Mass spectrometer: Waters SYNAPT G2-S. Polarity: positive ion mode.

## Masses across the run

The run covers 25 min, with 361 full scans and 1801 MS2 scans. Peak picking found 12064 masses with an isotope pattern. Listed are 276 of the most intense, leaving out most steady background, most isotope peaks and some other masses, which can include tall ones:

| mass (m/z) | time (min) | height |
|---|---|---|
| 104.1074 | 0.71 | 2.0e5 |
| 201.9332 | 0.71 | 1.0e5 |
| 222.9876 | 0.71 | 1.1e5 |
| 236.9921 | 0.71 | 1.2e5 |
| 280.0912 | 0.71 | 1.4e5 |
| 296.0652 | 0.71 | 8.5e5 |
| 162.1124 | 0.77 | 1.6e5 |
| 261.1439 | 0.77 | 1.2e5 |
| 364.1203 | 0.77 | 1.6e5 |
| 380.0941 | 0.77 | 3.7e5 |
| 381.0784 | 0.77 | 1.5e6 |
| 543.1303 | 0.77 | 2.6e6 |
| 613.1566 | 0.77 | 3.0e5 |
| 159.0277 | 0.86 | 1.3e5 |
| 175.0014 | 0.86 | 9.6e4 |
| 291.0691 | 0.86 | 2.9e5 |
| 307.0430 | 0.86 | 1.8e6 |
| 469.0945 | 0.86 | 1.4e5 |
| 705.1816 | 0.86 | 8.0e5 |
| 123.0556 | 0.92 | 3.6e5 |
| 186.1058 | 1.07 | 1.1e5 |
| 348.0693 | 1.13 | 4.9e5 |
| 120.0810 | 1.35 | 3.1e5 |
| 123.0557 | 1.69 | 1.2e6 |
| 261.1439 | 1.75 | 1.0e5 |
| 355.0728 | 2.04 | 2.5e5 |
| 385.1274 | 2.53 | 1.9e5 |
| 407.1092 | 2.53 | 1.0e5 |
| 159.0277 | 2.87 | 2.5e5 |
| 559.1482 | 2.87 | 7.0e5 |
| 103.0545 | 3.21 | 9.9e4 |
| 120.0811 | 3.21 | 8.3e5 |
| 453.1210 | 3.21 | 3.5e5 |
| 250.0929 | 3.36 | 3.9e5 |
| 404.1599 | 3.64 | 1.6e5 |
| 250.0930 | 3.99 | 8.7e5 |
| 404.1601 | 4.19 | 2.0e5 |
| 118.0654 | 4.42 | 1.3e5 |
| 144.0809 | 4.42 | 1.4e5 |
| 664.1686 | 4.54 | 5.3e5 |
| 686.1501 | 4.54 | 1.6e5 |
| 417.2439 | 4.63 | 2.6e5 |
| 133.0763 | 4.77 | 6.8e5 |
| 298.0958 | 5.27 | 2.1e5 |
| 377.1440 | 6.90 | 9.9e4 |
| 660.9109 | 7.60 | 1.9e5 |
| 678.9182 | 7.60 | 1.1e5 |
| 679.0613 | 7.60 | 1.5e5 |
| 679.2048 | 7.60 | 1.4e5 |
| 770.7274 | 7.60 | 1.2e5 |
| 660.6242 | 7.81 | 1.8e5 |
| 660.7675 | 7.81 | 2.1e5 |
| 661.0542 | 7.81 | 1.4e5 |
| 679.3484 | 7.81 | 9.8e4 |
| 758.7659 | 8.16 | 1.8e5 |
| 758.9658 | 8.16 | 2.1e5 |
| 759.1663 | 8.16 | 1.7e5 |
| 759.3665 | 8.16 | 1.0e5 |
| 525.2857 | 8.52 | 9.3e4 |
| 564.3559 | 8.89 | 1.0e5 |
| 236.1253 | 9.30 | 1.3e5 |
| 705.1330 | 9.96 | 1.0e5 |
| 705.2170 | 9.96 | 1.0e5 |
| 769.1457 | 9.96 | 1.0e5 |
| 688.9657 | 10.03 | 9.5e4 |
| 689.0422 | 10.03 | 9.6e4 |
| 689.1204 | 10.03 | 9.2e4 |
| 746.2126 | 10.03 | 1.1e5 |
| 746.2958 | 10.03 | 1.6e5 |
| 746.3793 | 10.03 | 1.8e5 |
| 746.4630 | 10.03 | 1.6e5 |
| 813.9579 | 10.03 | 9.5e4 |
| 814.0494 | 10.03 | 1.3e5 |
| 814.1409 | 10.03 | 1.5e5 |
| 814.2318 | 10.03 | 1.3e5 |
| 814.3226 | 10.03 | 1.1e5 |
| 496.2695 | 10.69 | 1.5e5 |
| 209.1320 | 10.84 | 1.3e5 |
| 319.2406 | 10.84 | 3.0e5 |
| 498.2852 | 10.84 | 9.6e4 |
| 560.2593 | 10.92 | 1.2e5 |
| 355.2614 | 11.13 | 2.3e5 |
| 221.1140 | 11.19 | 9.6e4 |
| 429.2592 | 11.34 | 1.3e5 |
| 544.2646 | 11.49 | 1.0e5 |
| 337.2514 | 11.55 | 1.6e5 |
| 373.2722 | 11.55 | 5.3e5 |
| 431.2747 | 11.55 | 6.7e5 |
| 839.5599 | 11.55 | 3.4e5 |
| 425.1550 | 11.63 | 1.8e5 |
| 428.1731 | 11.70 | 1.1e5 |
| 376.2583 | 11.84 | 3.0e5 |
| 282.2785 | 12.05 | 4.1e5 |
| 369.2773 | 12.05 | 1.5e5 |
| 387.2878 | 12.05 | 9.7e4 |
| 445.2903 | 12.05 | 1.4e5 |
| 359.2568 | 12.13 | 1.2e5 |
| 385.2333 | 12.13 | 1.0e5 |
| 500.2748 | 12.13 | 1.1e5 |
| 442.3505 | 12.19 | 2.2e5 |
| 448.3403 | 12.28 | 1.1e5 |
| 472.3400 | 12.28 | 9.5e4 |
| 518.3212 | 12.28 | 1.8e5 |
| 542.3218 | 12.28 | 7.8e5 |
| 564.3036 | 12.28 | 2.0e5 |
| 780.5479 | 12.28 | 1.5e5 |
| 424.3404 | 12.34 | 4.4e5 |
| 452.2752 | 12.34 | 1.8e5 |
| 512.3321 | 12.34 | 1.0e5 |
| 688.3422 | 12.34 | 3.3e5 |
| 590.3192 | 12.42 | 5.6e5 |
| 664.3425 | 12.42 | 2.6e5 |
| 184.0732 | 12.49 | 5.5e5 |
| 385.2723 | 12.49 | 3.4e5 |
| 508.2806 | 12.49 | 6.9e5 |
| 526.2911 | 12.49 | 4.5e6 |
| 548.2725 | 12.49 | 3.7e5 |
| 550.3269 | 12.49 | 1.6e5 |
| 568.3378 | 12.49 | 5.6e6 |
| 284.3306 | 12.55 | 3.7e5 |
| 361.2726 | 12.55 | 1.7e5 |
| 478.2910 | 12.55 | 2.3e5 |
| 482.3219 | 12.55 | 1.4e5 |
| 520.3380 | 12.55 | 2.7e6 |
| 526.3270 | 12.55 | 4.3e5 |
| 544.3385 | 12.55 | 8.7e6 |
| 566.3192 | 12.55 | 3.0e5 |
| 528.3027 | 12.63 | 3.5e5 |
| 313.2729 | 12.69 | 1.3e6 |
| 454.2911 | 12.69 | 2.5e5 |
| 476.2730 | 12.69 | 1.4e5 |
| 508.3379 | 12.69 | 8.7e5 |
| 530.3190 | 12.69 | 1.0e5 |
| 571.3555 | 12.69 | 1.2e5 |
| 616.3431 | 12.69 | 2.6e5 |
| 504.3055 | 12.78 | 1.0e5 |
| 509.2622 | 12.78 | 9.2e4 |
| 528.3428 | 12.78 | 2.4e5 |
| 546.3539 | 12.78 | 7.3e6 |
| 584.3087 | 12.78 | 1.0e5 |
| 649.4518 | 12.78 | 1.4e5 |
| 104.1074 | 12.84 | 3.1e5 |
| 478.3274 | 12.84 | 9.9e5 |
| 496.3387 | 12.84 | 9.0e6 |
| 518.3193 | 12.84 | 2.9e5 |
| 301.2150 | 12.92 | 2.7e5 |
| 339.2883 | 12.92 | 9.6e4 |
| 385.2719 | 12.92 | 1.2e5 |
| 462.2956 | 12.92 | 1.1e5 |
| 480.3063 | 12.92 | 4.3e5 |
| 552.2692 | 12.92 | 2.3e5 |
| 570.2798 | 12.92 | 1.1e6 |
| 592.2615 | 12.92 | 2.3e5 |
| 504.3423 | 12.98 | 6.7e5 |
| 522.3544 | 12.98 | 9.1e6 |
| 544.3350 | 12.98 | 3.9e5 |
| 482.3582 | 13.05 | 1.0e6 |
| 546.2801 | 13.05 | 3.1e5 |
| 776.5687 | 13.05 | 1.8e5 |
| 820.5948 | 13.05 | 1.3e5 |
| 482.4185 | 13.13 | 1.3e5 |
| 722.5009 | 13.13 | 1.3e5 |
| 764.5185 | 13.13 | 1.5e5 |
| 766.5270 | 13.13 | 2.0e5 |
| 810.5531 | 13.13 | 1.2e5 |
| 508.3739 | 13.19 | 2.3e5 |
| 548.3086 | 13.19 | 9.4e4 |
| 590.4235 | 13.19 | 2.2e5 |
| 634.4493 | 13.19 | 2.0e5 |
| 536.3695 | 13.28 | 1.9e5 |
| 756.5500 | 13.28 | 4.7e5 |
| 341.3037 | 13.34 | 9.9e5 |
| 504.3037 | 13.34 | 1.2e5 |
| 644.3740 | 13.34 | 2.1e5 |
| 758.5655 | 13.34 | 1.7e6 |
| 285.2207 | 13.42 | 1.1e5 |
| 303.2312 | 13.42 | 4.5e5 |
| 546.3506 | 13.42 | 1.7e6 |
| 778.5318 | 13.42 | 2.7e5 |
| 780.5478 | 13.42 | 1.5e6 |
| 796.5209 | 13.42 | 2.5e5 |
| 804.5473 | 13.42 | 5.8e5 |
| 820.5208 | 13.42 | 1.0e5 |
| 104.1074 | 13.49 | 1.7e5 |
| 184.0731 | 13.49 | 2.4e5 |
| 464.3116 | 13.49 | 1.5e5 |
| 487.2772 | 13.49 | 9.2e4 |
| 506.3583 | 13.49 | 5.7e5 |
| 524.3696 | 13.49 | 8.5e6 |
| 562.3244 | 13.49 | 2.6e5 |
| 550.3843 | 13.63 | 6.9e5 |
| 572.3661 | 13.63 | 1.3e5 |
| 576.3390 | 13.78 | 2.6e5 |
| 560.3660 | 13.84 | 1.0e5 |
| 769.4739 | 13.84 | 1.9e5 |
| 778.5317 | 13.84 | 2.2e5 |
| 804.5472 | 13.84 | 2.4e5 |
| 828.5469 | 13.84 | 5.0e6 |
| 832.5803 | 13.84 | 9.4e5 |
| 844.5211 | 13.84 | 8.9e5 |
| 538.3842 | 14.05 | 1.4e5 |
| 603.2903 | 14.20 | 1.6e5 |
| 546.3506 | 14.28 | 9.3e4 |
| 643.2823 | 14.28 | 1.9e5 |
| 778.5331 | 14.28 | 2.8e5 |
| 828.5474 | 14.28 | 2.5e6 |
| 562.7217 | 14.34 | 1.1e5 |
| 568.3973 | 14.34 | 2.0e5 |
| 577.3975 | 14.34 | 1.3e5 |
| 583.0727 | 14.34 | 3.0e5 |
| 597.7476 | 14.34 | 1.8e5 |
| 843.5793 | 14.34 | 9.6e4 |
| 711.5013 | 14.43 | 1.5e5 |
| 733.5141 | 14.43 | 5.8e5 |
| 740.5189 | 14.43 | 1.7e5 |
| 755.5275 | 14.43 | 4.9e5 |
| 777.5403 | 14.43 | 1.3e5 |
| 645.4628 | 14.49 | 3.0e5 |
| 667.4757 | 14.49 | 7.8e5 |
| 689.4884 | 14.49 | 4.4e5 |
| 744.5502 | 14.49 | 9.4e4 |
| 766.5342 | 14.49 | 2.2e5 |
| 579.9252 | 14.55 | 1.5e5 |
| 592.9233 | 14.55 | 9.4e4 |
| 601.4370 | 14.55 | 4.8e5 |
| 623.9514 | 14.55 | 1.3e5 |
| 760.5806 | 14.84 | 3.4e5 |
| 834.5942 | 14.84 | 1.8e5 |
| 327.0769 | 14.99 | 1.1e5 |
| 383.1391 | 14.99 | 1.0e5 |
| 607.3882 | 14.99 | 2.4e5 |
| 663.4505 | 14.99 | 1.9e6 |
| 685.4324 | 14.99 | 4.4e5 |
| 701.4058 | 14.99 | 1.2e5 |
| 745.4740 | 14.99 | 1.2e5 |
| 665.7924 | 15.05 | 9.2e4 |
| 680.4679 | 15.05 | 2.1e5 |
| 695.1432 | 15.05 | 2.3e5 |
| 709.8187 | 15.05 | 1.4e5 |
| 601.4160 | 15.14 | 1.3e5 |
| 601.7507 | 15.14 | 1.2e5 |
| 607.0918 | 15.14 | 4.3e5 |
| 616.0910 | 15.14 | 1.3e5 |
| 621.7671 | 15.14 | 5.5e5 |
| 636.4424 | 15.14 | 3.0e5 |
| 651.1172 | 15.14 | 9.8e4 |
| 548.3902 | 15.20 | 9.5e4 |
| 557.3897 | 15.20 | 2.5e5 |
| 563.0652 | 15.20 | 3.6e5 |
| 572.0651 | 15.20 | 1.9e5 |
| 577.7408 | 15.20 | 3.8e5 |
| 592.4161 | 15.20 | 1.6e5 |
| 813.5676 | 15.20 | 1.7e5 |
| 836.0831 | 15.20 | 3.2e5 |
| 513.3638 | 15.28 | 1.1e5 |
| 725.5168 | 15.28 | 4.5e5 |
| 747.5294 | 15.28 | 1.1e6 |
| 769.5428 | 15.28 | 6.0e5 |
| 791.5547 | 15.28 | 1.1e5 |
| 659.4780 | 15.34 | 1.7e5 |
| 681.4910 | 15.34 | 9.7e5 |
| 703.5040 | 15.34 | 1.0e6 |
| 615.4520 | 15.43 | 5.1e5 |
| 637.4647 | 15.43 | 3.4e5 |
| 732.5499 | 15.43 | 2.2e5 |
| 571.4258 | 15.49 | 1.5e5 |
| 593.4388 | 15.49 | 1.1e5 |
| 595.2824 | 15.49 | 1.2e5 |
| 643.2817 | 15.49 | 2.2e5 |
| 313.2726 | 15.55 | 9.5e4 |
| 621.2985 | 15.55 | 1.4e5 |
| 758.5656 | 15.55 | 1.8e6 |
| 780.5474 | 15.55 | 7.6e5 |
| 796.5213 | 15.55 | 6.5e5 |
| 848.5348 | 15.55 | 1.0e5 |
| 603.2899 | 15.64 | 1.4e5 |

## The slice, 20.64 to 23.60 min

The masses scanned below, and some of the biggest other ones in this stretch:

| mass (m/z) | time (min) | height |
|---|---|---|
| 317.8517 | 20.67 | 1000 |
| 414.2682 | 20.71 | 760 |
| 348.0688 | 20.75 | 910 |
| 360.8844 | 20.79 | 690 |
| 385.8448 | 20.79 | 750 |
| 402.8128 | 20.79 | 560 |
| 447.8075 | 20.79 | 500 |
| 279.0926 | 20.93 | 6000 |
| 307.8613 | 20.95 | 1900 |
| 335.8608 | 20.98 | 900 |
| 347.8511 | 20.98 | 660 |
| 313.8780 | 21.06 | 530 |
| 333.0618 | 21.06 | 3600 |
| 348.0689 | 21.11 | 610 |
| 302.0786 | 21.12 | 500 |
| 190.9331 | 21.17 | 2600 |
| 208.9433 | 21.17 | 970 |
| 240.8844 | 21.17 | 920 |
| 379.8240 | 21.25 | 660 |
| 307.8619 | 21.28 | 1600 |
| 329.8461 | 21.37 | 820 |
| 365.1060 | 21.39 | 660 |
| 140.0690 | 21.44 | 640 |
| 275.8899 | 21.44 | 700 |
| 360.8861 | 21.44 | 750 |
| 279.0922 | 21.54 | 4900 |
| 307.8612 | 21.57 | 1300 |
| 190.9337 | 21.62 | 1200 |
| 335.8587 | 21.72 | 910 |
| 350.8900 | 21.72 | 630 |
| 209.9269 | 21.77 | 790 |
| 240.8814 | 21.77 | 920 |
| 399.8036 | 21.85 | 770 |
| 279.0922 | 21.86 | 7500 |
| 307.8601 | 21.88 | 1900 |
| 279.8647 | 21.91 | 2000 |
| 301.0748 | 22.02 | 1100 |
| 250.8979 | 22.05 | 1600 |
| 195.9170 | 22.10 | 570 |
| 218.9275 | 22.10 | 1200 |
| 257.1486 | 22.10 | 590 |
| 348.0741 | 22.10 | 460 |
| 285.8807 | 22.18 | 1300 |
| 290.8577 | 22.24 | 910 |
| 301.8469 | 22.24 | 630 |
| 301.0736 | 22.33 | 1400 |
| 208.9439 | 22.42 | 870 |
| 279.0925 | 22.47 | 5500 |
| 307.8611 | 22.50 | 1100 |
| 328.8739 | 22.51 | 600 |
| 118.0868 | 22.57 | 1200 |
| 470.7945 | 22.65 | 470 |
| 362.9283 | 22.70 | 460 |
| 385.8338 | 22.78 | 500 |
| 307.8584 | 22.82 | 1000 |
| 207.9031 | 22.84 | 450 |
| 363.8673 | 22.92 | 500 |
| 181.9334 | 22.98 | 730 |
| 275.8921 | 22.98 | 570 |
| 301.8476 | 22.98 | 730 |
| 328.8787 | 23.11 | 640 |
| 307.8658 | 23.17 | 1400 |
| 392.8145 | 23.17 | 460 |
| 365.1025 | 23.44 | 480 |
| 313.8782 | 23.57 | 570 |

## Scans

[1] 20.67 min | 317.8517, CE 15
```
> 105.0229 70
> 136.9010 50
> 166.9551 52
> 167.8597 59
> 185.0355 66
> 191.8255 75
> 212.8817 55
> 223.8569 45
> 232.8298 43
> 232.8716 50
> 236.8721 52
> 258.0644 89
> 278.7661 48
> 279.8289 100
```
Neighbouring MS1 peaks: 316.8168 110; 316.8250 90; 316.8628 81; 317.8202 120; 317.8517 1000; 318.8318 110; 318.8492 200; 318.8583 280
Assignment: No confident match or formula.

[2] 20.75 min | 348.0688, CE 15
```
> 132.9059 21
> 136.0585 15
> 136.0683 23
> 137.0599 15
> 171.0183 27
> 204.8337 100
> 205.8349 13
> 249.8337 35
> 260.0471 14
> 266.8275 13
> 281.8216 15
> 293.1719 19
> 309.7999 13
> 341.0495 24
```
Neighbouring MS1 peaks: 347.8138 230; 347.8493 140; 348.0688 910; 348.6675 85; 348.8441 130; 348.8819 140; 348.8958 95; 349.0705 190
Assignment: Ion formula probably C10H15N5O7P+. Some main peaks are unassigned, so the spectrum may be mixed. The spectrum may be mixed.

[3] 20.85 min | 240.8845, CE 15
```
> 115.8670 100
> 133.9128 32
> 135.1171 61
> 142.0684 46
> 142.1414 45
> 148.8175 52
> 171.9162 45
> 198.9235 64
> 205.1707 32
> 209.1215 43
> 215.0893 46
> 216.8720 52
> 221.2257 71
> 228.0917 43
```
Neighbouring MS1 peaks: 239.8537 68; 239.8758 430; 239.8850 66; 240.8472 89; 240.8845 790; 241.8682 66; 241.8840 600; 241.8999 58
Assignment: Unknown.

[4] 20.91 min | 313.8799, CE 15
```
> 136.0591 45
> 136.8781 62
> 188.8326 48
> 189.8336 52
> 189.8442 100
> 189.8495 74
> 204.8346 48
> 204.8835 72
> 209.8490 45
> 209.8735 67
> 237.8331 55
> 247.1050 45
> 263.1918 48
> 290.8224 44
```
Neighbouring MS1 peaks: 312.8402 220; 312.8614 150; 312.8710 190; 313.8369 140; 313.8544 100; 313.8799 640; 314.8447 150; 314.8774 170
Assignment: No annotation. The spectrum may be mixed.

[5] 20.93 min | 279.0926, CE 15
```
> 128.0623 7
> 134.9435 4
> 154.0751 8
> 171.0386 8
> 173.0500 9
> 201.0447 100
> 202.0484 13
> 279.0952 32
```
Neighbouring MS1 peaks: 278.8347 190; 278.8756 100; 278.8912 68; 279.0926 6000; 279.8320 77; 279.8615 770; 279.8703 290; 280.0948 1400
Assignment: Composition C18H16OP+; not identified further. This scan alone may not settle the call.

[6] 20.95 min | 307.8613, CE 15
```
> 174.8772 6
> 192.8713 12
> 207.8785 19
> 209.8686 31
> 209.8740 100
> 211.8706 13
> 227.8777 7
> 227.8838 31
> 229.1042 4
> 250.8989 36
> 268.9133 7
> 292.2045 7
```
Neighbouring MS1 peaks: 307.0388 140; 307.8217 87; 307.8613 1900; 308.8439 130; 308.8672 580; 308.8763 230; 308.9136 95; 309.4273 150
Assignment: Likely inorganic or metal-containing ion. This scan alone may not settle the call.

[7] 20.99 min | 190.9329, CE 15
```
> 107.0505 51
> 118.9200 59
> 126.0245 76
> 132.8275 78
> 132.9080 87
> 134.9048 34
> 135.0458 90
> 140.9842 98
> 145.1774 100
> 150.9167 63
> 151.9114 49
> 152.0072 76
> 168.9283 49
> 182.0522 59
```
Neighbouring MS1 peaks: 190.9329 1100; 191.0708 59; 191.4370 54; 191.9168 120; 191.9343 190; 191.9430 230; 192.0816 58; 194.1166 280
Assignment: Likely inorganic or metal-containing ion. This scan alone may not settle the call.

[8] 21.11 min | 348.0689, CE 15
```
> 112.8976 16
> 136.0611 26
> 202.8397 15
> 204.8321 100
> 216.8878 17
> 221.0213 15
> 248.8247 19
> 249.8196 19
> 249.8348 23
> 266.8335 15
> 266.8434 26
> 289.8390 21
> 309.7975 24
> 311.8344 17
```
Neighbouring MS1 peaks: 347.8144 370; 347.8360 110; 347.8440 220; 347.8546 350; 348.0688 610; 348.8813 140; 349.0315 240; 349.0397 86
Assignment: Ion formula probably C10H15N5O7P+. This scan alone may not settle the call. Some main peaks are unassigned, so the spectrum may be mixed. The spectrum may be mixed.

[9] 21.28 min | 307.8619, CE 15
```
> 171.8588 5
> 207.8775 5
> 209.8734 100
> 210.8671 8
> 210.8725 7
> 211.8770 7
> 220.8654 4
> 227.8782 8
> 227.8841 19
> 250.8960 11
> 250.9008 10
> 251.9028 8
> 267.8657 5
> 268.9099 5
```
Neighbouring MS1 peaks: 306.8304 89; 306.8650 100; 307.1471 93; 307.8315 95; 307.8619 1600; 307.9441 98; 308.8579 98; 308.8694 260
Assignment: Likely inorganic or metal-containing ion. This scan alone may not settle the call.

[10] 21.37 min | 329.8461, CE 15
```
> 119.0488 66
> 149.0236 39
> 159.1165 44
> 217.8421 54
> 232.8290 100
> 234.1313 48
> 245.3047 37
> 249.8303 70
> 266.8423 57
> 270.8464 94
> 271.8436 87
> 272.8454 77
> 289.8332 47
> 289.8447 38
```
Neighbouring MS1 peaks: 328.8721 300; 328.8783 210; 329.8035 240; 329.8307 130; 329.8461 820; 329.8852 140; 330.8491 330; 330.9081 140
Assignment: No confident match or formula. The spectrum may be mixed.

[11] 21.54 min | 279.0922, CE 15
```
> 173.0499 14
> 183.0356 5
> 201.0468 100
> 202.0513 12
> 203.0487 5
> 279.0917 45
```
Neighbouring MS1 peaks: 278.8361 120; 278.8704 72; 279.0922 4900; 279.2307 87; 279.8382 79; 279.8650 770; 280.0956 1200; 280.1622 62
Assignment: Tentatively Triphenylphosphine oxide, O=P(c1ccccc1)(c1ccccc1)c1ccccc1 (C18H15OP, [M+H]+). This scan alone may not settle the call.
Annotated peaks: 201.0468 = C12H10OP+ (C6H6 lost) | 279.0917 = precursor
Structure candidates for C18H15OP [M+H]+, most likely first: Triphenylphosphine oxide, O=P(c1ccccc1)(c1ccccc1)c1ccccc1, p=0.69 | none of these, p=0.31

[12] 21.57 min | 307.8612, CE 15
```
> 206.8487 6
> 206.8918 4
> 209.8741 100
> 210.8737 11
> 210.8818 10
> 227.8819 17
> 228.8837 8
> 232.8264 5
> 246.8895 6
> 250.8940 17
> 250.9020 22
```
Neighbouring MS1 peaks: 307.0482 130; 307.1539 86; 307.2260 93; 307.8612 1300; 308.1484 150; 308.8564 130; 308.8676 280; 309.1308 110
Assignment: Likely inorganic or metal-containing ion. This scan alone may not settle the call. The spectrum may be mixed.

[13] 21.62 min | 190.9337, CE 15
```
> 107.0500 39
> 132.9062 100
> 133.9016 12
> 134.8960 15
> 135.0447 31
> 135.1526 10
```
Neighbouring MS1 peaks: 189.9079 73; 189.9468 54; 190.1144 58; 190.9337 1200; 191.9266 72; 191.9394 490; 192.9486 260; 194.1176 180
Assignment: Likely inorganic or metal-containing ion.

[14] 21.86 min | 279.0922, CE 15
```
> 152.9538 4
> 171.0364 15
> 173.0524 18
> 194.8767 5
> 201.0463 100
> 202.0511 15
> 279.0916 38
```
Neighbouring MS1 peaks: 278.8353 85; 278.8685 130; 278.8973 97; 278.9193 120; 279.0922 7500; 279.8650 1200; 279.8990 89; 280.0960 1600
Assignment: Tentatively Triphenylphosphine oxide, O=P(c1ccccc1)(c1ccccc1)c1ccccc1 (C18H15OP, [M+H]+). Class: Benzene and substituted derivatives.
Annotated peaks: 201.0463 = C12H10OP+ (C6H6 lost) | 279.0916 = precursor
Structure candidates for C18H15OP [M+H]+, most likely first: Triphenylphosphine oxide, O=P(c1ccccc1)(c1ccccc1)c1ccccc1, p=0.69 | none of these, p=0.31

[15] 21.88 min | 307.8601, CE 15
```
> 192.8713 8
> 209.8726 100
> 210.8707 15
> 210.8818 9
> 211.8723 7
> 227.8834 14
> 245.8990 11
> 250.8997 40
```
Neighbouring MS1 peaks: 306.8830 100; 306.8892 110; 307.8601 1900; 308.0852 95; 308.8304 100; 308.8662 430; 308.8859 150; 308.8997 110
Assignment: Likely inorganic or metal-containing ion.

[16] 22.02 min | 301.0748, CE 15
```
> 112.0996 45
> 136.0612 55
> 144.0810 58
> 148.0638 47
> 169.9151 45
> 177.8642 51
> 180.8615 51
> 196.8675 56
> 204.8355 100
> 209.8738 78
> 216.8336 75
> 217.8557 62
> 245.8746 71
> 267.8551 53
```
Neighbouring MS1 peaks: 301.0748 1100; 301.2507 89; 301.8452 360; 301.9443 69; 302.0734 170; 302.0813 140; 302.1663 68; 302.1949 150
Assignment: Ion formula probably C18H15NaOP+. Another ion of the same compound would help confirm this. Some main peaks are unassigned, so the spectrum may be mixed.

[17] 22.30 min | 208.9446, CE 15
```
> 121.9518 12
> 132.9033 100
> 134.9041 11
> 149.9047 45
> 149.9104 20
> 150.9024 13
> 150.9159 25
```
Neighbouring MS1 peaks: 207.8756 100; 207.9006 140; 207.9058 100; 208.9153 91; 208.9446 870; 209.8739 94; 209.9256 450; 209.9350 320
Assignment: Likely inorganic or metal-containing ion.

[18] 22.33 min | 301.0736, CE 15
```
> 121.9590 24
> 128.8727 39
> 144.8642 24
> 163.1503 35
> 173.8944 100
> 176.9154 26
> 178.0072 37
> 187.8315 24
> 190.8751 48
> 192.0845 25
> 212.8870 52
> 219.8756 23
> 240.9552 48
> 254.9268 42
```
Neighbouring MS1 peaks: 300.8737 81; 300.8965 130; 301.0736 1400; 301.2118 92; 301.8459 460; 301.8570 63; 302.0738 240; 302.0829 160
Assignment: Composition C18H15NaOP+; not identified further. Another ion of the same compound would help confirm this. Some main peaks are unassigned, so the spectrum may be mixed.

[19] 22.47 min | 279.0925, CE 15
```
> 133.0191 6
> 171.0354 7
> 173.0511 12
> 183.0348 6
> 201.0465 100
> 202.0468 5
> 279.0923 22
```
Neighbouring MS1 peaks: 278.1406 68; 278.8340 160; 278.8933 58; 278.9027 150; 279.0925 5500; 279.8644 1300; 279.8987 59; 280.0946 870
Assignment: Tentatively Triphenylphosphine oxide, O=P(c1ccccc1)(c1ccccc1)c1ccccc1 (C18H15OP, [M+H]+). Class: Benzene and substituted derivatives. This scan alone may not settle the call.
Annotated peaks: 201.0465 = C12H10OP+ (C6H6 lost) | 279.0923 = precursor
Structure candidates for C18H15OP [M+H]+, most likely first: Triphenylphosphine oxide, O=P(c1ccccc1)(c1ccccc1)c1ccccc1, p=0.69 | none of these, p=0.31

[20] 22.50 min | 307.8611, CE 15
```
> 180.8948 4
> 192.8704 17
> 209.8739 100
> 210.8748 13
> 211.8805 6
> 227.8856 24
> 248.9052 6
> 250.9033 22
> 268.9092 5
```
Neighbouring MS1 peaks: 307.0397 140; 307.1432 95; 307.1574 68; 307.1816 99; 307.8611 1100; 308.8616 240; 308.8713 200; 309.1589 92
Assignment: Likely inorganic or metal-containing ion. The spectrum may be mixed.

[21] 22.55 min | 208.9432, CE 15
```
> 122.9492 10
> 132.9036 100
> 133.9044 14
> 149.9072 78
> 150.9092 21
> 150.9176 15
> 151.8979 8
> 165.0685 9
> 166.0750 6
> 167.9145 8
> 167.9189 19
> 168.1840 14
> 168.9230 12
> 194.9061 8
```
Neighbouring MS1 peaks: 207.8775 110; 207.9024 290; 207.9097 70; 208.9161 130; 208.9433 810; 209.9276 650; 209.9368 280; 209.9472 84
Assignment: Likely inorganic or metal-containing ion. The spectrum may be mixed.

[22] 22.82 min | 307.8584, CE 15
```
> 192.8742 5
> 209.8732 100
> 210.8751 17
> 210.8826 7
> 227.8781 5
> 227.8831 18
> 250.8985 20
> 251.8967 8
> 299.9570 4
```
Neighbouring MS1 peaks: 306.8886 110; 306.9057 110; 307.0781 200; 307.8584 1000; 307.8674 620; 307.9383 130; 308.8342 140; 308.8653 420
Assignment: Likely inorganic or metal-containing ion. The spectrum may be mixed.

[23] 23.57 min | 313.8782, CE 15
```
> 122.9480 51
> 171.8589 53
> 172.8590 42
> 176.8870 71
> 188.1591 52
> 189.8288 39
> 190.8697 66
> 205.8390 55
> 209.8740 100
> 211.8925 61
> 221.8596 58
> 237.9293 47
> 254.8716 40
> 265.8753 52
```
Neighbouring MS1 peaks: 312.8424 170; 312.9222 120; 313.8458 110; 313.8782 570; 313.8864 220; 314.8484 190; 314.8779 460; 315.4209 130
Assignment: Neutral losses: CH4S to 265.8753. The spectrum may be mixed.

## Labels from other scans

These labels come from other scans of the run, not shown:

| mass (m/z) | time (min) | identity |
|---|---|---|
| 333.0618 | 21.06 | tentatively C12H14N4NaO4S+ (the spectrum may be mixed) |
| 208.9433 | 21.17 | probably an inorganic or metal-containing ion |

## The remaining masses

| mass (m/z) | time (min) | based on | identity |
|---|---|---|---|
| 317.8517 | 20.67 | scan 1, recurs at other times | unknown (perhaps background, or a peak's tail) |
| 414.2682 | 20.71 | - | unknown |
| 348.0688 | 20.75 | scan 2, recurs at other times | tentatively C10H15N5O7P+ (the spectrum may be mixed) (perhaps background, or a peak's tail) |
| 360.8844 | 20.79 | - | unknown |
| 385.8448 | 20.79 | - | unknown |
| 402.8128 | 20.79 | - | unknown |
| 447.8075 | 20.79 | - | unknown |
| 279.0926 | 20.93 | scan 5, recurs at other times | probably C18H16OP+ (perhaps background, or a peak's tail) |
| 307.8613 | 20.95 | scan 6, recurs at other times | probably an inorganic or metal-containing ion (perhaps background, or a peak's tail) |
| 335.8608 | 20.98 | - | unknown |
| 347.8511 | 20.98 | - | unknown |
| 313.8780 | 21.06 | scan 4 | unknown |
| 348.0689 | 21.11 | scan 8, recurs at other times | tentatively C10H15N5O7P+ (the spectrum may be mixed) (perhaps background, or a peak's tail) |
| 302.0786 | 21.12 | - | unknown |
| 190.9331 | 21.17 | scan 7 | probably an inorganic or metal-containing ion |
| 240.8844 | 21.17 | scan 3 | unknown |
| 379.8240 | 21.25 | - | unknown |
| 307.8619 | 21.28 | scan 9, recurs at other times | probably an inorganic or metal-containing ion (perhaps background, or a peak's tail) |
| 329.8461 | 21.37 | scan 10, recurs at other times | unknown (perhaps background, or a peak's tail) |
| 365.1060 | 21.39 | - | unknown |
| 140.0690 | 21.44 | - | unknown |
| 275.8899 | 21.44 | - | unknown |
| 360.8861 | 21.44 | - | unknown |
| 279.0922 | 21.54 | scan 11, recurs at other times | tentatively Triphenylphosphine oxide, C18H15OP [M+H]+, usually a lab contaminant (perhaps background, or a peak's tail) |
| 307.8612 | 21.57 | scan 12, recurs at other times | probably an inorganic or metal-containing ion (perhaps background, or a peak's tail) |
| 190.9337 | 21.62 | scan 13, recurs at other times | probably an inorganic or metal-containing ion (perhaps background, or a peak's tail) |
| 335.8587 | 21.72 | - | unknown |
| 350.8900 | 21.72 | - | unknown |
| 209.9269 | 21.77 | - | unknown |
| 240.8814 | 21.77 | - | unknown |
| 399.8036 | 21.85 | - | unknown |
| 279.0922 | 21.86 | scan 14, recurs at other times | tentatively Triphenylphosphine oxide, C18H15OP [M+H]+, usually a lab contaminant (perhaps background, or a peak's tail) |
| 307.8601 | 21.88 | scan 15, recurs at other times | probably an inorganic or metal-containing ion (perhaps background, or a peak's tail) |
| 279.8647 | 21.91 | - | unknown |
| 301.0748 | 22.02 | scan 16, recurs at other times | tentatively C18H15NaOP+ (the spectrum may be mixed) (perhaps background, or a peak's tail) |
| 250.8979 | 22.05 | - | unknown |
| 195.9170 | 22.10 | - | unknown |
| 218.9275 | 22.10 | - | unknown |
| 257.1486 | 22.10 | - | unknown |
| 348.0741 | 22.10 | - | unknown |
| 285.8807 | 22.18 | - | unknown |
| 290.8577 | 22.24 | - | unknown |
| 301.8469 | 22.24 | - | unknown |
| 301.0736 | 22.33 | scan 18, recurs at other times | probably C18H15NaOP+ (the spectrum may be mixed) (perhaps background, or a peak's tail) |
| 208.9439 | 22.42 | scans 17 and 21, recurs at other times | probably an inorganic or metal-containing ion (perhaps background, or a peak's tail) |
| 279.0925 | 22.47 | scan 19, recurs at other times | tentatively Triphenylphosphine oxide, C18H15OP [M+H]+, usually a lab contaminant (perhaps background, or a peak's tail) |
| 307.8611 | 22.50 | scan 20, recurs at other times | probably an inorganic or metal-containing ion (perhaps background, or a peak's tail) |
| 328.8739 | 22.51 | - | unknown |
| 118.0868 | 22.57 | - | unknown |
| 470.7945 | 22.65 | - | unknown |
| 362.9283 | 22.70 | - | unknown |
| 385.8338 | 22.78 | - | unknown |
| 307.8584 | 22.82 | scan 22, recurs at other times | probably an inorganic or metal-containing ion (perhaps background, or a peak's tail) |
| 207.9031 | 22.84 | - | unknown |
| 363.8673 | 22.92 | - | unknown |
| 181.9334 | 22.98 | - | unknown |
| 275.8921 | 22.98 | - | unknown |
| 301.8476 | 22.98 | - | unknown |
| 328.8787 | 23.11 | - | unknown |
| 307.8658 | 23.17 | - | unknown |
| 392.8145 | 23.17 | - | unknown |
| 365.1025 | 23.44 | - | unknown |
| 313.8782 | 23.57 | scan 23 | unknown |